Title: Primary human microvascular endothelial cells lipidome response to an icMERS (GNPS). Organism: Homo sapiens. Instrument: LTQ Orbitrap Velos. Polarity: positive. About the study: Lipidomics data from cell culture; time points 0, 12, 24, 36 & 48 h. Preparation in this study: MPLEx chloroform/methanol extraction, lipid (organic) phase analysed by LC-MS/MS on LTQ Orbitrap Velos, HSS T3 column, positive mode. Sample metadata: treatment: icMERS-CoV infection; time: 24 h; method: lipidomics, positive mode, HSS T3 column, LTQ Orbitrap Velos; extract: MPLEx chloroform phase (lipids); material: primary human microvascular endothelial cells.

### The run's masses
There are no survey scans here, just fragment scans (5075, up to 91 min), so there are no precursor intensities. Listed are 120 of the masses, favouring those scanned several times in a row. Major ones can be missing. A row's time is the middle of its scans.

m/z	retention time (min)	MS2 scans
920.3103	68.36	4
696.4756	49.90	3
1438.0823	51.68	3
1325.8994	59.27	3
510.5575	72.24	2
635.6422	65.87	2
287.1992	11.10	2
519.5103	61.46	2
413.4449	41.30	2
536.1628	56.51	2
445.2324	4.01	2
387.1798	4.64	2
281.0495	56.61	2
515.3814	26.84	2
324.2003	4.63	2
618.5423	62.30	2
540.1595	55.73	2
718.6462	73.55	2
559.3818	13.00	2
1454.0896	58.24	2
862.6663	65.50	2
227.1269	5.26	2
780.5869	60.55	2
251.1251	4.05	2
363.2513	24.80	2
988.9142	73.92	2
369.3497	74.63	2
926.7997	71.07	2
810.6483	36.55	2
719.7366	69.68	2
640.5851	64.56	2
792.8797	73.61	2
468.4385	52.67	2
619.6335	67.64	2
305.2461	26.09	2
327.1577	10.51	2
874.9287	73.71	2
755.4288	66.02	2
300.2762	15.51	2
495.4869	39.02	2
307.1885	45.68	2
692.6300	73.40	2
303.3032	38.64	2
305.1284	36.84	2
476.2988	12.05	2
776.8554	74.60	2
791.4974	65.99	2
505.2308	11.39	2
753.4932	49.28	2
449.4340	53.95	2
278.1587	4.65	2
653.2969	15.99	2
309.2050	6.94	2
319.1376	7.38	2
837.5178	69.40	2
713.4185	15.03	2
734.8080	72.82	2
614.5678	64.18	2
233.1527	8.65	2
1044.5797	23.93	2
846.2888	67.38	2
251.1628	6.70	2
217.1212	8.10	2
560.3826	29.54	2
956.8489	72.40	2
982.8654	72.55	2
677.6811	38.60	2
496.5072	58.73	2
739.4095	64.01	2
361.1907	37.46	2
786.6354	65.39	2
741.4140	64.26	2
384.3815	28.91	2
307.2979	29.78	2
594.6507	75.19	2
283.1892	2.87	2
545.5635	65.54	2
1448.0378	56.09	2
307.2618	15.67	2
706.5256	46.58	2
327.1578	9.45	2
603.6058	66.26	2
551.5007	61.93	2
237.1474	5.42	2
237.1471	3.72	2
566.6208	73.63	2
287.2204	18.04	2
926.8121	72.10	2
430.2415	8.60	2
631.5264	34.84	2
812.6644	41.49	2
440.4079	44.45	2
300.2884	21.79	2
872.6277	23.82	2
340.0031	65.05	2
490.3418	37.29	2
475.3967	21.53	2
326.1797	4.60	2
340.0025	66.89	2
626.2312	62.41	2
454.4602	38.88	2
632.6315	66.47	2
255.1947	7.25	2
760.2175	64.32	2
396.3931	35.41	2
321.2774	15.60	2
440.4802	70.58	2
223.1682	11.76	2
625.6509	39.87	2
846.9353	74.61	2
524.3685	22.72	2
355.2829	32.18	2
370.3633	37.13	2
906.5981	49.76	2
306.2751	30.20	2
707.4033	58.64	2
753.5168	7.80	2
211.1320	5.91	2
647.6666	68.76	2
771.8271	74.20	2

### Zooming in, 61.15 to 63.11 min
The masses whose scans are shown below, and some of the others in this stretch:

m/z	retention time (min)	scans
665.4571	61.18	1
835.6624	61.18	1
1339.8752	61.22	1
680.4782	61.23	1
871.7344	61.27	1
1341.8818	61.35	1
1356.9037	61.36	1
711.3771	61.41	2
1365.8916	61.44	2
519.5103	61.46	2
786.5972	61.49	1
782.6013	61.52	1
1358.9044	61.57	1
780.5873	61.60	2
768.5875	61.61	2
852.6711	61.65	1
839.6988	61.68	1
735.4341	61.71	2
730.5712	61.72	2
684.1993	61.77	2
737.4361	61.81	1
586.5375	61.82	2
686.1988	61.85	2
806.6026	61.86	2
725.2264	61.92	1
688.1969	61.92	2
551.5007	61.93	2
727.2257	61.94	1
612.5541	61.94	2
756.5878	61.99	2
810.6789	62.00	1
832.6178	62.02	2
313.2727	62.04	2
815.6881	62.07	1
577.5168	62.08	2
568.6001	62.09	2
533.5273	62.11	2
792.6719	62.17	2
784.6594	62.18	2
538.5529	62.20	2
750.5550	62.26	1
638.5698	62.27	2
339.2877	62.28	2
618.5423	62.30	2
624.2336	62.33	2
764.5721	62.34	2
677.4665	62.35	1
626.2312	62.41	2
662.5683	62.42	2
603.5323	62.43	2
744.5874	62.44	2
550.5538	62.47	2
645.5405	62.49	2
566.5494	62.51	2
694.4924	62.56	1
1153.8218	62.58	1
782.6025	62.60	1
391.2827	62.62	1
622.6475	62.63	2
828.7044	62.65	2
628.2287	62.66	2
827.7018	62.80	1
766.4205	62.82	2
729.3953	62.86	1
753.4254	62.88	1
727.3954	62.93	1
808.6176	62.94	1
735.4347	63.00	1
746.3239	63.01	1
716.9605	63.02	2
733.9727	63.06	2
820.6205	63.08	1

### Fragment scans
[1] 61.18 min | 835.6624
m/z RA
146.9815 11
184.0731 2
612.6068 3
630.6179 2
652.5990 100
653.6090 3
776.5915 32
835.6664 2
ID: Lipid SM 42:2;O2 (C47H93N2O6P, [M+Na]+); chains and positions are not fixed.
Peaks:
- 146.9815 C2H5NaO4P+
- 776.5915 C44H84NNaO6P+ (C3H9N lost)
- 835.6664 C47H93N2NaO6P+ precursor

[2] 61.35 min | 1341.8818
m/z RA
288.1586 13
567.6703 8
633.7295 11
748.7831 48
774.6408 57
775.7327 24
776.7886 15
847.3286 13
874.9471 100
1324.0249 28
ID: Ion formula probably C67H122KN12O13+. Much of the strong signal is not assigned to this ion.

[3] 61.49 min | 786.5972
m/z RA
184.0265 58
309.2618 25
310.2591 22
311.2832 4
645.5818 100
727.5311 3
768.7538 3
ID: phosphatidylethanolamine; PE 39:2; C44H84NO8P; [M+H]+.
Peaks:
- 645.5818 C42H77O4+

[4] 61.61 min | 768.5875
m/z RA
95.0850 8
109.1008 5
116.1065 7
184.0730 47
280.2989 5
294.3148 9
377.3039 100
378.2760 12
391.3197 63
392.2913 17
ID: Composition C44H83NO7P+; not identified further. Class: Glycerophospholipids.
Peaks:
- 95.0850 C7H11+
- 109.1008 C8H13+
- 116.1065 C6H14NO+
- 184.0730 C5H15NO4P+
- 280.2989 C19H38N+
- 294.3148 C20H40N+
- 377.3039 C24H41O3+
- 378.2760 C19H41NO4P+
- 391.3197 C25H43O3+
- 392.2913 C20H43NO4P+

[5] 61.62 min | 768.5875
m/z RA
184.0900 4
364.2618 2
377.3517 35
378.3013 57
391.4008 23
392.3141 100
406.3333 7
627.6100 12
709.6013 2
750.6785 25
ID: Likely the lipid PC 36:2 (C44H84NO8P, [M+H-H2O]+).
Peaks:
- 392.3141 C24H42NO3+

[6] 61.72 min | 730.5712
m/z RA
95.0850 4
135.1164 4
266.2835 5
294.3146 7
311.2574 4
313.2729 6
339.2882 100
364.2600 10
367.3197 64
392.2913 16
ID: Composition C41H81NO7P+; not identified further. Class: Glycerophospholipids.
Peaks:
- 95.0850 C7H11+
- 266.2835 C18H36N+
- 294.3146 C20H40N+
- 311.2574 C19H35O3+
- 313.2729 C19H37O3+
- 339.2882 C21H39O3+
- 364.2600 C18H39NO4P+
- 367.3197 C23H43O3+
- 392.2913 C20H43NO4P+

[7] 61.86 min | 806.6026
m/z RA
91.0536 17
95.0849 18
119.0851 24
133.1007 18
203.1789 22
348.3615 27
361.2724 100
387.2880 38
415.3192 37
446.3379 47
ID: Composition C47H85NO7P+; not identified further. Class: Glycerophospholipids.
Peaks:
- 91.0536 C7H7+
- 95.0849 C7H11+
- 119.0851 C9H11+
- 133.1007 C10H13+
- 203.1789 C15H23+
- 348.3615 C24H46N+
- 361.2724 C23H37O3+
- 387.2880 C25H39O3+
- 415.3192 C27H43O3+
- 446.3379 C24H49NO4P+

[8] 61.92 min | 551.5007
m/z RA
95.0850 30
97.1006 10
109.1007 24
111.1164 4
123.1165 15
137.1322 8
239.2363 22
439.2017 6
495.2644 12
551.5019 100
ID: Composition C35H67O4+; not identified further. Class: Glycerolipids.
Peaks:
- 95.0850 C7H11+
- 97.1006 C7H13+
- 109.1007 C8H13+
- 111.1164 C8H15+
- 123.1165 C9H15+
- 137.1322 C10H17+
- 239.2363 C16H31O+
- 551.5019 C35H67O4+ precursor

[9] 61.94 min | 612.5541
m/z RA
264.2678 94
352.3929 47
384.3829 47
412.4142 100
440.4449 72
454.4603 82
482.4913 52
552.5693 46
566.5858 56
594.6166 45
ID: Composition C37H74NO5+; not identified further. Class: Glycerolipids.
Peaks:
- 264.2678 C18H34N+
- 352.3929 C24H50N+
- 384.3829 C24H50NO2+
- 412.4142 C26H54NO2+
- 440.4449 C28H58NO2+
- 454.4603 C29H60NO2+
- 482.4913 C31H64NO2+

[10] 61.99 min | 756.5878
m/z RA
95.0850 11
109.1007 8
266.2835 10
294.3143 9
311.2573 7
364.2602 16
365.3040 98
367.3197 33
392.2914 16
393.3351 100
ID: Composition C43H83NO7P+; not identified further. Class: Glycerophospholipids.
Peaks:
- 95.0850 C7H11+
- 109.1007 C8H13+
- 266.2835 C18H36N+
- 294.3143 C20H40N+
- 311.2573 C19H35O3+
- 364.2602 C18H39NO4P+
- 365.3040 C23H41O3+
- 367.3197 C23H43O3+
- 392.2914 C20H43NO4P+
- 393.3351 C25H45O3+

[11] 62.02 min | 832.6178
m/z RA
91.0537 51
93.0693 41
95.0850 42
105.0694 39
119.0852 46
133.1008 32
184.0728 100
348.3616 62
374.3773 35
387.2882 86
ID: Composition C49H87NO7P+; not identified further. Class: Glycerophospholipids.
Peaks:
- 91.0537 C7H7+
- 93.0693 C7H9+
- 95.0850 C7H11+
- 105.0694 C8H9+
- 119.0852 C9H11+
- 133.1008 C10H13+
- 184.0728 C5H15NO4P+
- 348.3616 C24H46N+
- 374.3773 C26H48N+
- 387.2882 C25H39O3+

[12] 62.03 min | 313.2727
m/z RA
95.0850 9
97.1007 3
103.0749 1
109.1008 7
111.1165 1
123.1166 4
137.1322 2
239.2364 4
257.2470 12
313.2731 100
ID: Composition C19H37O3+; not identified further. Class: Glycerolipids.
Peaks:
- 95.0850 C7H11+
- 97.1007 C7H13+
- 103.0749 C5H11O2+
- 109.1008 C8H13+
- 111.1165 C8H15+
- 123.1166 C9H15+
- 137.1322 C10H17+
- 239.2364 C16H31O+ (C3H6O2 lost)
- 257.2470 C16H33O2+ (C3H4O lost)
- 313.2731 C19H37O3+ precursor

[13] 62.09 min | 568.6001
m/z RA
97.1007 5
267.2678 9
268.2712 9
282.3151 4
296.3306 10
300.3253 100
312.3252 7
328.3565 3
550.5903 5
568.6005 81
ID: Level 4: C37H77NO2 | [M+H]+.
Peaks:
- 97.1007 C7H13+
- 267.2678 C18H35O+
- 296.3306 C20H42N+
- 300.3253 C19H42NO+
- 312.3252 C20H42NO+
- 550.5903 C37H76NO+ (H2O lost)
- 568.6005 C37H78NO2+ precursor

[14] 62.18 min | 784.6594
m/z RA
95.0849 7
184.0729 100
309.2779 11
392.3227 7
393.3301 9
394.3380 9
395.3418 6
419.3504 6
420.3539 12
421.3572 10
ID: Fragments with one fitting formula: 95.0849 C7H11+.

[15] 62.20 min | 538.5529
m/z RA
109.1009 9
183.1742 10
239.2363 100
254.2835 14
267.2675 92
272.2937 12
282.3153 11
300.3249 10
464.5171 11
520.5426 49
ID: Likely formula C35H71NO2 ([M+H]+, ion C35H72NO2+).
Peaks:
- 109.1009 C8H13+
- 183.1742 C12H23O+
- 239.2363 C16H31O+
- 254.2835 C17H36N+
- 267.2675 C18H35O+
- 272.2937 C17H38NO+
- 282.3153 C19H40N+
- 300.3249 C19H42NO+
- 464.5171 C32H66N+ (C3H6O2 lost)
- 520.5426 C35H70NO+ (H2O lost)

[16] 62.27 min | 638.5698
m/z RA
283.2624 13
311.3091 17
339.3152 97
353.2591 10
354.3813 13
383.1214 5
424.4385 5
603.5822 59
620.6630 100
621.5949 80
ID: Composition C39H76NO5+; not identified further. This scan alone may not settle the call. Much of the strong signal is not assigned to this ion.

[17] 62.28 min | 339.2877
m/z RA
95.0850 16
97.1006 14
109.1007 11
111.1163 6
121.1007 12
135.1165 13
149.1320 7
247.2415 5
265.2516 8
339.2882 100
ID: Composition C21H39O3+; not identified further.
Peaks:
- 95.0850 C7H11+
- 97.1006 C7H13+
- 109.1007 C8H13+
- 111.1163 C8H15+
- 121.1007 C9H13+
- 135.1165 C10H15+
- 149.1320 C11H17+
- 247.2415 C18H31+ (C3H8O3 lost)
- 265.2516 C18H33O+ (C3H6O2 lost)
- 339.2882 C21H39O3+ precursor

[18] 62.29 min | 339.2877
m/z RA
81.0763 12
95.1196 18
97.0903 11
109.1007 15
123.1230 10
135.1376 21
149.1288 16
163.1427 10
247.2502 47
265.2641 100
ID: Composition C21H39O3+; not identified further. This scan alone may not settle the call. Much of the strong signal is not assigned to this ion.

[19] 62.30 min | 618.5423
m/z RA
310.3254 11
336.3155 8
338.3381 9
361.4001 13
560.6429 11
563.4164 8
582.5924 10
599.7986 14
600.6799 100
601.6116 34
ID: Ion formula probably C39H72NO4+. This scan alone may not settle the call.

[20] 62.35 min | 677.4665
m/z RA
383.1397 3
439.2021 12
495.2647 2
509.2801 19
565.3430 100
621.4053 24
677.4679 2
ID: Ion formula probably C43H66O4P+.
Peaks:
- 439.2021 C26H32O4P+
- 509.2801 C31H42O4P+
- 565.3430 C35H50O4P+
- 621.4053 C39H58O4P+ (C4H8 lost)
- 677.4679 C43H66O4P+ precursor

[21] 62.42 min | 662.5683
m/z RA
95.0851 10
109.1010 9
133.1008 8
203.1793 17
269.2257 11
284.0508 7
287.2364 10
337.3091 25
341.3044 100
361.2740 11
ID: [M+NH4]+ of C41H72O5. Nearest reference: DG 18:0_20:4; the fit is partial. (diacylglycerol).
Peaks:
- 95.0851 C7H11+
- 109.1010 C8H13+
- 133.1008 C10H13+
- 203.1793 C15H23+
- 269.2257 C20H29+
- 287.2364 C20H31O+
- 341.3044 C21H41O3+
- 361.2740 C23H37O3+

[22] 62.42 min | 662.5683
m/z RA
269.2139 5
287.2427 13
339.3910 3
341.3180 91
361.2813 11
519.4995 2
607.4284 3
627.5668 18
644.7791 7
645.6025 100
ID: Ion formula probably C41H76NO5+. This scan alone may not settle the call. Much of the strong signal is not assigned to this ion.

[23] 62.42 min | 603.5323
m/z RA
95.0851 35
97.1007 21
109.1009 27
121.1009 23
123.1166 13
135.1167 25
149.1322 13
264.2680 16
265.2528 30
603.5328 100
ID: Likely formula C39H72O5 ([M+H-H2O]+, ion C39H71O4+). Class: Glycerolipids.
Peaks:
- 95.0851 C7H11+
- 97.1007 C7H13+
- 109.1009 C8H13+
- 121.1009 C9H13+
- 123.1166 C9H15+
- 135.1167 C10H15+
- 149.1322 C11H17+
- 265.2528 C18H33O+
- 603.5328 C39H71O4+ precursor

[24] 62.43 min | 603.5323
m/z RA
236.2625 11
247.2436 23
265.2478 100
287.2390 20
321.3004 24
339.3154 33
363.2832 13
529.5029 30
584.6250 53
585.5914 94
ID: Ion formula probably C39H71O4+.

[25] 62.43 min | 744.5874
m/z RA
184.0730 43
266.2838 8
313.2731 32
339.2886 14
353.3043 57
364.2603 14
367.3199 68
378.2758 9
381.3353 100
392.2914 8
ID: Likely formula C42H82NO7P ([M+H]+, ion C42H83NO7P+). Class: Glycerophospholipids.
Peaks:
- 184.0730 C5H15NO4P+
- 266.2838 C18H36N+
- 313.2731 C19H37O3+
- 339.2886 C21H39O3+
- 353.3043 C22H41O3+
- 364.2603 C18H39NO4P+
- 367.3199 C23H43O3+
- 378.2758 C19H41NO4P+
- 381.3353 C24H45O3+
- 392.2914 C20H43NO4P+

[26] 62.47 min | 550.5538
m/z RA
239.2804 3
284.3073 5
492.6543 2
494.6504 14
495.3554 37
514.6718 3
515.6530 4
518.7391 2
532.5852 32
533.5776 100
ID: Composition C36H72NO2+; not identified further. This scan alone may not settle the call. Much of the strong signal is not assigned to this ion.

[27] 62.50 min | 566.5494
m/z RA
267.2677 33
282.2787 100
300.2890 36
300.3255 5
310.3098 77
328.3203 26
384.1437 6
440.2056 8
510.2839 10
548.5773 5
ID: Likely formula C36H71NO3 ([M+H]+, ion C36H72NO3+). Class: Fatty Acyls.
Candidates for C36H71NO3 [M+H]+, with the chance of each:
- N-hexadecanoyl-N-(2-hydroxyethyl)octadecanamide, CCCCCCCCCCCCCCCCCC(=O)N(CCO)C(=O)CCCCCCCCCCCCCCC, p=6%
- CCCCCCCCCCCCCCCCCC(=O)NCCOC(=O)CCCCCCCCCCCCCCC (in silico), p=3%
- CCCCCCCCCCCCCCCCCC(=O)OCCNC(=O)CCCCCCCCCCCCCCC (in silico), p=3%
- other, p=88%
Peaks:
- 267.2677 C18H35O+
- 282.2787 C18H36NO+
- 300.2890 C18H38NO2+
- 300.3255 C19H42NO+
- 310.3098 C20H40NO+
- 328.3203 C20H42NO2+

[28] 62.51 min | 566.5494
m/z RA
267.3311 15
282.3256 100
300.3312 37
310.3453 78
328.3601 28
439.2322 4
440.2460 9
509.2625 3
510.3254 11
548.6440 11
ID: Composition C36H72NO3+; not identified further. This scan alone may not settle the call.

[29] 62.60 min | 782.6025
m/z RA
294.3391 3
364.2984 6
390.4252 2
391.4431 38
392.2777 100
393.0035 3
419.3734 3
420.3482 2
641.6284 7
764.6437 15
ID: Ion formula probably C45H85NO7P+.
Peaks:
- 364.2984 C26H38N+
- 392.2777 C23H38NO4+

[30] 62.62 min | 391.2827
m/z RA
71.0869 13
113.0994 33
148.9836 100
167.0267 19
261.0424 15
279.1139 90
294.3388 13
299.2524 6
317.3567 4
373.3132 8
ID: Ion formula probably C24H39O4+. Much of the strong signal is not assigned to this ion.

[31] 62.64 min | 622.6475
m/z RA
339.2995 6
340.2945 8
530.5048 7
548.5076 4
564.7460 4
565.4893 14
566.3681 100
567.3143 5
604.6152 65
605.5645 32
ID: Ion formula probably C41H84NO2+. This scan alone may not settle the call.

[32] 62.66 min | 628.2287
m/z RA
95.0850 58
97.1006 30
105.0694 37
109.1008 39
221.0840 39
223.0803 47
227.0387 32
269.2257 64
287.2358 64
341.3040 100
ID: Fragments with one fitting formula: 109.1008 C8H13+, 105.0694 C8H9+, 97.1006 C7H13+, 95.0850 C7H11+.

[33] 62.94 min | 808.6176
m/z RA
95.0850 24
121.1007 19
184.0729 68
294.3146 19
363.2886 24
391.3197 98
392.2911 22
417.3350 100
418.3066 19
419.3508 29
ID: Composition C47H87NO7P+; not identified further. Class: Glycerophospholipids.
Peaks:
- 95.0850 C7H11+
- 121.1007 C9H13+
- 184.0729 C5H15NO4P+
- 294.3146 C20H40N+
- 363.2886 C23H39O3+
- 391.3197 C25H43O3+
- 392.2911 C20H43NO4P+
- 417.3350 C27H45O3+
- 418.3066 C22H45NO4P+
- 419.3508 C27H47O3+

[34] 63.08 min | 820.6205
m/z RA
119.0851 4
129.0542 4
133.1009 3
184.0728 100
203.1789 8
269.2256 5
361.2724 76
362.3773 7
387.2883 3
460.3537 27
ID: ether phosphatidylcholine; PC O-40:6; C48H86NO7P; [M+H]+.
Peaks:
- 129.0542 C6H9O3+
- 184.0728 C5H15NO4P+
- 203.1789 C15H23+
- 269.2256 C20H29+
- 361.2724 C23H37O3+
- 362.3773 C25H48N+
- 460.3537 C25H51NO4P+

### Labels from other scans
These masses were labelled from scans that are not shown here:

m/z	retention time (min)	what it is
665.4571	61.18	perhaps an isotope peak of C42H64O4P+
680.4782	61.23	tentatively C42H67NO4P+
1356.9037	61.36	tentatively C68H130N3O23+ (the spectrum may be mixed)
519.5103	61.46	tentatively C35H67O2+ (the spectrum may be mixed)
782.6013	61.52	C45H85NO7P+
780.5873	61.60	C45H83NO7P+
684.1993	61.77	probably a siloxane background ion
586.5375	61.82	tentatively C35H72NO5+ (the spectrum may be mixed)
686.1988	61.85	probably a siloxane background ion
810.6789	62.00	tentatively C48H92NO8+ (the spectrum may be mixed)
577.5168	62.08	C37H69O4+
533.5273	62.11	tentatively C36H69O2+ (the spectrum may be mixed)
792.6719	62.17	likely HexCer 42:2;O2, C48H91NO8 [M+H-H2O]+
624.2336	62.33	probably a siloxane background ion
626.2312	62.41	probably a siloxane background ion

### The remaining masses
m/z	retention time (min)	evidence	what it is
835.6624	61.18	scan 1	SM 42:2;O2, C47H93N2O6P [M+Na]+
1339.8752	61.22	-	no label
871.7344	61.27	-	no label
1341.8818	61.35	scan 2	tentatively C67H122KN12O13+ (the spectrum may be mixed)
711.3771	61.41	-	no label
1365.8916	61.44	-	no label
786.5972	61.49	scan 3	PE 39:2, C44H84NO8P [M+H]+
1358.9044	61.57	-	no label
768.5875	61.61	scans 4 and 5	likely PC 36:2, C44H84NO8P [M+H-H2O]+
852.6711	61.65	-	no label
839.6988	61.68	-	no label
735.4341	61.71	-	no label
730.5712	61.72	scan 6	C41H81NO7P+
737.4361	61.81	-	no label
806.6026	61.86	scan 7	C47H85NO7P+
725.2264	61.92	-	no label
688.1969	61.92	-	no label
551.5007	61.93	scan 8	C35H67O4+
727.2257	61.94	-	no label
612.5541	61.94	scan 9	C37H74NO5+
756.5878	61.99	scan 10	C43H83NO7P+
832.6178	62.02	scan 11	C49H87NO7P+
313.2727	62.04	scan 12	C19H37O3+
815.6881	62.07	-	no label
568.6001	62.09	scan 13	probably C37H77NO2 [M+H]+
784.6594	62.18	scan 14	no label
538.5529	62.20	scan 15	probably C35H71NO2 [M+H]+
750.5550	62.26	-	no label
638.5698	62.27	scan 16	probably C39H76NO5+ (the spectrum may be mixed)
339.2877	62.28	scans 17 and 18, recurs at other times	C21H39O3+ (perhaps background, or a peak's tail)
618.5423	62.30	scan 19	tentatively C39H72NO4+
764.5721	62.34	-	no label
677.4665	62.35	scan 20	tentatively C43H66O4P+
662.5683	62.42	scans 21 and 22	tentatively DG 18:0_20:4 or an isomer, C41H72O5 [M+NH4]+
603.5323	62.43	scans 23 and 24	probably C39H72O5 [M+H-H2O]+
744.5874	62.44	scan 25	probably C42H82NO7P [M+H]+
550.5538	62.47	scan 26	probably C36H72NO2+ (the spectrum may be mixed)
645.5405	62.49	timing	probably [M+H]+ of the molecule that gives 662.5683 (tentatively DG 18:0_20:4 or an isomer)
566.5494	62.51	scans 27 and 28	probably C36H71NO3 [M+H]+
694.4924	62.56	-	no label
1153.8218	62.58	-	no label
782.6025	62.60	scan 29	tentatively C45H85NO7P+
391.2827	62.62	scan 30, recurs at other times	tentatively C24H39O4+ (the spectrum may be mixed) (perhaps background, or a peak's tail)
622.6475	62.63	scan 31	tentatively C41H84NO2+
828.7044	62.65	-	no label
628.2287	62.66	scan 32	no label
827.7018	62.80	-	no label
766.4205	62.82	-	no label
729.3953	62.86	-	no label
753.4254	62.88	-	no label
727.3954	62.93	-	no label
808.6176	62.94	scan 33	C47H87NO7P+
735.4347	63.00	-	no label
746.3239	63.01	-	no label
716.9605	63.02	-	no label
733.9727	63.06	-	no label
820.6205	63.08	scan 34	PC O-40:6, C48H86NO7P [M+H]+

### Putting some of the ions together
- At 62.42 min, 2 masses probably come from one molecule, tentatively DG 18:0_20:4 or an isomer (C41H72O5): 662.5683 [M+NH4]+ and 645.5405 [M+H]+.